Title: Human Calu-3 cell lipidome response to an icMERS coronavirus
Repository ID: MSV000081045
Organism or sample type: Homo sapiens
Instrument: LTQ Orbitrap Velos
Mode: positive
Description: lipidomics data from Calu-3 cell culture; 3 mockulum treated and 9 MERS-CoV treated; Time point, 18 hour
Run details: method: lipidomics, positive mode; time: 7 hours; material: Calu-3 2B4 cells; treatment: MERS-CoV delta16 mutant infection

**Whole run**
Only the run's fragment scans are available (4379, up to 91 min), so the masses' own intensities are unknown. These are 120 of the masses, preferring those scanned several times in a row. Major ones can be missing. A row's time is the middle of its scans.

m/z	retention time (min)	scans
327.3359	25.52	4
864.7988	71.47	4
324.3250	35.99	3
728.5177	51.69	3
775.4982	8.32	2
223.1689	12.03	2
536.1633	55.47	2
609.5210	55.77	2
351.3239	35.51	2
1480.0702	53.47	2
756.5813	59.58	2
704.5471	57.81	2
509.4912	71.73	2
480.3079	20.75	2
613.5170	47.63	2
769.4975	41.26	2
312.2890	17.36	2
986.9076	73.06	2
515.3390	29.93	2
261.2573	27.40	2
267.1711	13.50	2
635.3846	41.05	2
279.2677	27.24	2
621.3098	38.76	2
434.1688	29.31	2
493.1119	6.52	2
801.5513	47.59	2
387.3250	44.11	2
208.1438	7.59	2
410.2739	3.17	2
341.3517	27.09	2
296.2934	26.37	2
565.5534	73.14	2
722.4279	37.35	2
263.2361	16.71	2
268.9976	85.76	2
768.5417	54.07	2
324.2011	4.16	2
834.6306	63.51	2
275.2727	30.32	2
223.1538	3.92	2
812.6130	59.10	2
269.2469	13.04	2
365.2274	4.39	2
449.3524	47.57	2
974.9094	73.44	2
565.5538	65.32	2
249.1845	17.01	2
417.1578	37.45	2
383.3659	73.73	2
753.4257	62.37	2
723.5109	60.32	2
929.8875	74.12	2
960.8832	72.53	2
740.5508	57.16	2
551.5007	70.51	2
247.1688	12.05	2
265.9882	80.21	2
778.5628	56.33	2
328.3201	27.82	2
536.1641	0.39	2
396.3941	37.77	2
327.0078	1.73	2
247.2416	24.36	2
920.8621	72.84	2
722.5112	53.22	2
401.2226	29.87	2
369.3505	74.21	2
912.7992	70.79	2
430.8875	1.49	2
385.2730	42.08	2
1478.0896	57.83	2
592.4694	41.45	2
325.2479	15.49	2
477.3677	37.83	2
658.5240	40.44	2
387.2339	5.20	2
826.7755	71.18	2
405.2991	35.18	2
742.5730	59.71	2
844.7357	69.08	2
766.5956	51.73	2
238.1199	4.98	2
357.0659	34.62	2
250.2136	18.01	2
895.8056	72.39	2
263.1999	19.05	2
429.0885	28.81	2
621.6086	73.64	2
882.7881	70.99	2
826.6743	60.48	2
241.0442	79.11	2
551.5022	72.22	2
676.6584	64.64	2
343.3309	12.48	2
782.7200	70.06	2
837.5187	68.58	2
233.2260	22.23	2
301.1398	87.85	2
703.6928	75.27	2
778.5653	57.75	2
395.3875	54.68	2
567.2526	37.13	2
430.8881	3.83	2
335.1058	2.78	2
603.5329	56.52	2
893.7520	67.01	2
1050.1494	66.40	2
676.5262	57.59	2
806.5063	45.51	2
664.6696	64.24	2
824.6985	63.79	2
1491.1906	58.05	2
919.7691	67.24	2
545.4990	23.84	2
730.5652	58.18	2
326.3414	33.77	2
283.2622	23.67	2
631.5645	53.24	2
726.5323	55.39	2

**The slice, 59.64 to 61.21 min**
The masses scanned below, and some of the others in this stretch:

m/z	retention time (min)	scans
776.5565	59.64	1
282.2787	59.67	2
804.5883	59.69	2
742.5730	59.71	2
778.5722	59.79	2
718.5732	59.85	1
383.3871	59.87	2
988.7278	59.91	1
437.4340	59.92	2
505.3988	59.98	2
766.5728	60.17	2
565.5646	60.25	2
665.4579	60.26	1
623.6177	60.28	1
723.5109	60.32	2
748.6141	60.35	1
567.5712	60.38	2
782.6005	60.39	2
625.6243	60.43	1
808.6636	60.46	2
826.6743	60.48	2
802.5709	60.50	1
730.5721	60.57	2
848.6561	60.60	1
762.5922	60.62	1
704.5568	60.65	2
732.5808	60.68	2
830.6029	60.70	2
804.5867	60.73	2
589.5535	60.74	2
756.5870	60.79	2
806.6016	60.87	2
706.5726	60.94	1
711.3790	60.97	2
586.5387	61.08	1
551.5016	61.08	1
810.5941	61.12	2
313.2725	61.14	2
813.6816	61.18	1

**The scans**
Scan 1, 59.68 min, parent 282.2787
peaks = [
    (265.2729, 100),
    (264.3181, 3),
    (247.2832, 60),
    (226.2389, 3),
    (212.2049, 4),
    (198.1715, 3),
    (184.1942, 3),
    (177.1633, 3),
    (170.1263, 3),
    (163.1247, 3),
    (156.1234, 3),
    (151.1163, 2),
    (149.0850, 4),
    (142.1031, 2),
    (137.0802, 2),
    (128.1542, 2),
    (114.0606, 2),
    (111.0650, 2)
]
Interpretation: Composition C18H36NO+; not identified further. A better scan would help confirm this. Some main peaks are unassigned, so the spectrum may be mixed.

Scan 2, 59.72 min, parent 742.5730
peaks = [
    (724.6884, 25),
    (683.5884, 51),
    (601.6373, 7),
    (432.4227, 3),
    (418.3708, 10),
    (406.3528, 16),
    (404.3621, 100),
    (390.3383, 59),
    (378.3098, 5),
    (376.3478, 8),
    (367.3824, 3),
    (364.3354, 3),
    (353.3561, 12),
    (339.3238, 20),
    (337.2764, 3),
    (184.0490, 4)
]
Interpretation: Best ion formula, uncertain: C42H81NO7P+. A better scan would help confirm this.

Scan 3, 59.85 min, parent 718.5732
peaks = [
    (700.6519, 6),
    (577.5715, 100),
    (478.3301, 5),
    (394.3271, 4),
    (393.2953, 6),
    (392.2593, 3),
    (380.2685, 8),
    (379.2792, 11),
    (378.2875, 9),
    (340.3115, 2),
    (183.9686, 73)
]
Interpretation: Best ion formula, uncertain: C40H81NO7P+. A better scan would help confirm this. Estimated probability 0.74.
Annotated peaks: 478.3301 C24H49NO6P+

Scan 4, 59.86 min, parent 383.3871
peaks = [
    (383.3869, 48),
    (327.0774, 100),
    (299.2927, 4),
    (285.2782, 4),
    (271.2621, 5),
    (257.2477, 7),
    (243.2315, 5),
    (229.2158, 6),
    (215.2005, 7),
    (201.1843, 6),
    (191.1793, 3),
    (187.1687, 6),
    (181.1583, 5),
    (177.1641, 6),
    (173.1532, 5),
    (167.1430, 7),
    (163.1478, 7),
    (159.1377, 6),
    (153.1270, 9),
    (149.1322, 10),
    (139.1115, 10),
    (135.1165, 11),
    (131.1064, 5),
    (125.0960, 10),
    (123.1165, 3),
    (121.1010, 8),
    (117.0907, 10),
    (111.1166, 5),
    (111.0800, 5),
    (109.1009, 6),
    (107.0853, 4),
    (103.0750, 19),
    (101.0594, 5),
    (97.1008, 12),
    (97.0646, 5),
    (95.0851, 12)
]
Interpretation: Likely formula C25H50O2 ([M+H]+, ion C25H51O2+).

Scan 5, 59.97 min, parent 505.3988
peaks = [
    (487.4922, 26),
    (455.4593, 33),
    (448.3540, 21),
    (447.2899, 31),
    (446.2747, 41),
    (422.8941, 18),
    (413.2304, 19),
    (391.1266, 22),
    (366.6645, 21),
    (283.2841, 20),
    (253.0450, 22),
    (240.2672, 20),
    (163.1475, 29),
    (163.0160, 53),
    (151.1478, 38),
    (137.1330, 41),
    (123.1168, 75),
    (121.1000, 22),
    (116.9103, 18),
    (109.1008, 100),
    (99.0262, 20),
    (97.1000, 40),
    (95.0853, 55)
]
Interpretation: Best ion formula, uncertain: C30H53N2O4+.

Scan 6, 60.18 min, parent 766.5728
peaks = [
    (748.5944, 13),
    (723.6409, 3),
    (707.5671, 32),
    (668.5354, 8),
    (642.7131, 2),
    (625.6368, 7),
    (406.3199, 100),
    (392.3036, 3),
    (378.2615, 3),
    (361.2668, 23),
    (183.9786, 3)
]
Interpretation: Best ion formula, uncertain: C44H81NO7P+. Estimated probability 0.79. Class: Glycerophospholipids.
Annotated peaks: 668.5354 C39H75NO5P+ loss of C5H6O2

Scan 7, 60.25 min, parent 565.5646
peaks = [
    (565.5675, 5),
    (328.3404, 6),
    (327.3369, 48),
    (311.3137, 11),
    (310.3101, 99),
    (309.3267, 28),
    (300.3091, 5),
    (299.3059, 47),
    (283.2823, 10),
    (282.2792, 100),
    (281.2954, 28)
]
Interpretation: [M+H]+ of C36H72N2O2; probably N-[2-(hexadecanoylamino)ethyl]octadecanamide, CCCCCCCCCCCCCCCCCC(=O)NCCNC(=O)CCCCCCCCCCCCCCC or a near isomer. Estimated probability 0.73. Class: Fatty Acyls.
Annotated peaks: 281.2954 C18H37N2+; 282.2792 C18H36NO+; 299.3059 C18H39N2O+; 309.3267 C20H41N2+; 310.3101 C20H40NO+; 327.3369 C20H43N2O+; 565.5675 precursor

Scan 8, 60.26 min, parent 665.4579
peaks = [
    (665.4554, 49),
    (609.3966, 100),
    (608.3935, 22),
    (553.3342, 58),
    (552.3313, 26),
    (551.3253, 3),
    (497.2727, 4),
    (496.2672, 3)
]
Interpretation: Neutral losses: C4H8 to 609.3966. Formula candidates: C36H66NaO9+, score 0.20. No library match.

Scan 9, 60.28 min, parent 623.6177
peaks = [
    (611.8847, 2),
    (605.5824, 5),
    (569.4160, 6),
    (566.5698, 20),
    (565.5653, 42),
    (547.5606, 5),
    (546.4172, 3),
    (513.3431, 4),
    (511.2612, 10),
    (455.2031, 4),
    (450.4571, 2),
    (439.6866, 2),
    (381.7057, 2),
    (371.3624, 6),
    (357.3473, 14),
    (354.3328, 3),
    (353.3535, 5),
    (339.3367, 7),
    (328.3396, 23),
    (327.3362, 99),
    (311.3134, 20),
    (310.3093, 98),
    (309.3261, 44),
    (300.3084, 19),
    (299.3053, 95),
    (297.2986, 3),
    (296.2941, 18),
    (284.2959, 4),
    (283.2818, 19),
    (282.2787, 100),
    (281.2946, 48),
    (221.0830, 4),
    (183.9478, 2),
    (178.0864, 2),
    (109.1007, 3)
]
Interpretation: Best ion formula, uncertain: C38H79N4O2+. A better scan would help confirm this. Estimated probability 0.70.
Ranked candidates for C38H78N4O2 [M+H]+: CCCCCCCCCCCCCCCC(=O)NCCNCCNCCNC(=O)CCCCCCCCCCCCCCC, p=0.27; not listed, p=0.73
Annotated peaks: 281.2946 C18H37N2+; 282.2787 C18H36NO+; 296.2941 C19H38NO+; 299.3053 C18H39N2O+; 309.3261 C20H41N2+; 310.3093 C20H40NO+; 327.3362 C20H43N2O+; 339.3367 C21H43N2O+; 357.3473 C21H45N2O2+; 371.3624 C22H47N2O2+; 565.5653 C36H73N2O2+ loss of C2H6N2

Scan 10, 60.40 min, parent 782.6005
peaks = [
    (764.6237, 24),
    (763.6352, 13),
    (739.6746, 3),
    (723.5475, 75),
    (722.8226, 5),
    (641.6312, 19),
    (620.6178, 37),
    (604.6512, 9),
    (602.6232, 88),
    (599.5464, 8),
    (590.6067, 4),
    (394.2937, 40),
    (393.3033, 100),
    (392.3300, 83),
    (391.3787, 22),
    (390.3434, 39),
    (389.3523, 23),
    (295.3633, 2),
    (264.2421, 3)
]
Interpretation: A weak lead: PE 40:2, C45H86NO8P, [M+H-H2O]+. A better scan would help confirm this. Estimated probability 0.66.
Annotated peaks: 392.3300 C28H42N+; 393.3033 C27H39NO+•; 394.2937 C23H40NO4+; 602.6232 C41H80NO+ loss of C4H5O6P

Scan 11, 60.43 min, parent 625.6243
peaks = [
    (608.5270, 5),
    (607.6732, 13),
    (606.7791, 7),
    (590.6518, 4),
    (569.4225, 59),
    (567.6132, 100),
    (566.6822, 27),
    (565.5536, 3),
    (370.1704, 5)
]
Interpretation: Likely inorganic or metal-containing ion. A better scan would help confirm this. Estimated probability 0.78.

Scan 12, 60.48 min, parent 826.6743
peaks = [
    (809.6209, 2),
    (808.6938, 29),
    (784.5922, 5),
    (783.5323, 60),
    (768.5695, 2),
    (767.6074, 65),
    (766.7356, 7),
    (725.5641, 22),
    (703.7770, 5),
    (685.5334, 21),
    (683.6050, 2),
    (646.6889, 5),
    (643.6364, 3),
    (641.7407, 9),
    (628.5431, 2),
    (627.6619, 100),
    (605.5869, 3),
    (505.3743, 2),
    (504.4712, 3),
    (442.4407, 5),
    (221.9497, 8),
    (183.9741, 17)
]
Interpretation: Best ion formula, uncertain: C48H92NO9+. A better scan would help confirm this.

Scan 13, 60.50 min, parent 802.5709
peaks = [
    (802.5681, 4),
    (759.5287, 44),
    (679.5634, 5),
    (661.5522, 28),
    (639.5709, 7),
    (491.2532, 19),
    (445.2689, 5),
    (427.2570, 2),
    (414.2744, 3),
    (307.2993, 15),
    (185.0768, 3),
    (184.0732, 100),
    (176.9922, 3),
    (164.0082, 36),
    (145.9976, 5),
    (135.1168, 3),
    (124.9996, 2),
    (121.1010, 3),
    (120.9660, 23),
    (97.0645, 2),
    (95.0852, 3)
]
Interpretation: Best ion formula, uncertain: C45H82NNaO7P+. Estimated probability 0.83. Class: Glycerophospholipids. A better scan would help confirm this.
Annotated peaks: 145.9976 C2H6NNaO3P+; 164.0082 C2H8NNaO4P+; 307.2993 C21H39O+; 445.2689 C21H43NaO6P+; 491.2532 C25H41NaO6P+; 639.5709 C43H75O3+ loss of C2H7NNaO4P; 759.5287 C43H77NaO7P+ loss of C2H5N; 802.5681 precursor

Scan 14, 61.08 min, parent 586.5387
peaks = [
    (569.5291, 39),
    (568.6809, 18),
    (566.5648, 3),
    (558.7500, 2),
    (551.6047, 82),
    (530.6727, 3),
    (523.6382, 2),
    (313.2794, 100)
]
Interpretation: Composition C35H72NO5+; not identified further. A better scan would help confirm this. Some main peaks are unassigned, so the spectrum may be mixed.

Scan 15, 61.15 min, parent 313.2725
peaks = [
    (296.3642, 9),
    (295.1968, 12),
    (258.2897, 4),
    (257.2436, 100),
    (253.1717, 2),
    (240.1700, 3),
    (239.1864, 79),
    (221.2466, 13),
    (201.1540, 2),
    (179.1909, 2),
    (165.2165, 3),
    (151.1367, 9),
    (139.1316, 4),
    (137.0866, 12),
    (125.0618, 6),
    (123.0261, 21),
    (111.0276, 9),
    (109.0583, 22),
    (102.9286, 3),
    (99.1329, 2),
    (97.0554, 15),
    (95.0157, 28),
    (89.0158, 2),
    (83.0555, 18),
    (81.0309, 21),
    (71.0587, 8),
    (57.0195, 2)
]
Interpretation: Best ion formula, uncertain: C19H37O3+. A better scan would help confirm this.

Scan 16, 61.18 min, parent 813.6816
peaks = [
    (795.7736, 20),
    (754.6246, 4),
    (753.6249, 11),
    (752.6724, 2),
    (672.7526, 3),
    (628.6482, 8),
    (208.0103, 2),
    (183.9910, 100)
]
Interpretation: Best ion formula, uncertain: C47H94N2O6P+. A better scan would help confirm this. Estimated probability 0.72.
Annotated peaks: 183.9910 C7H5O4P+•; 753.6249 C44H86N2O5P+ loss of C3H8O

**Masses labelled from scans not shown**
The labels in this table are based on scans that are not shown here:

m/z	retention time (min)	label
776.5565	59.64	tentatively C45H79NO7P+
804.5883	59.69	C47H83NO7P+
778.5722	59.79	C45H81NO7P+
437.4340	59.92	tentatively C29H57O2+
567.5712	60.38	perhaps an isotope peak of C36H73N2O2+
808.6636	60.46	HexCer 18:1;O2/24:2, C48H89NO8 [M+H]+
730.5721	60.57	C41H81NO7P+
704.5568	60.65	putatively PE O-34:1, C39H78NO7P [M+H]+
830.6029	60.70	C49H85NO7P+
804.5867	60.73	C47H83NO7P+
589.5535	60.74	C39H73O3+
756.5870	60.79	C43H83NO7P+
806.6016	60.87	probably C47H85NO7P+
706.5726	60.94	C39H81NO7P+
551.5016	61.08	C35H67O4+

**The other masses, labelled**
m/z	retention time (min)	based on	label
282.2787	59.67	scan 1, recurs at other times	probably C18H36NO+ (the spectrum may be mixed) (perhaps background, or a peak's tail)
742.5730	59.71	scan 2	tentatively C42H81NO7P+
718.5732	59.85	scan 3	tentatively C40H81NO7P+
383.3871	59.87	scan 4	probably C25H50O2 [M+H]+
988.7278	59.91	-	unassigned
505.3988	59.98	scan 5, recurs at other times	tentatively C30H53N2O4+ (perhaps background, or a peak's tail)
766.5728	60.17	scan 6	tentatively C44H81NO7P+
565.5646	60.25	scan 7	likely N-[2-(hexadecanoylamino)ethyl]octadecanamide or an isomer, C36H72N2O2 [M+H]+, usually a lab contaminant
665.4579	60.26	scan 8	unassigned
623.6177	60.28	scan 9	tentatively C38H79N4O2+
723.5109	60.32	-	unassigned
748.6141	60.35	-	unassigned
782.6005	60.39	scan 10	tentatively PE 40:2, C45H86NO8P [M+H-H2O]+
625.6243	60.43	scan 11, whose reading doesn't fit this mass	unassigned
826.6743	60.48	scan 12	tentatively C48H92NO9+
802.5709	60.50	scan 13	tentatively C45H82NNaO7P+
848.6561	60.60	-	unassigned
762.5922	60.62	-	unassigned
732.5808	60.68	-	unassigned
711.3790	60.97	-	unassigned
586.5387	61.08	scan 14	probably C35H72NO5+ (the spectrum may be mixed)
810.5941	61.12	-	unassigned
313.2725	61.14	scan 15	tentatively C19H37O3+
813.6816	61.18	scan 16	tentatively C47H94N2O6P+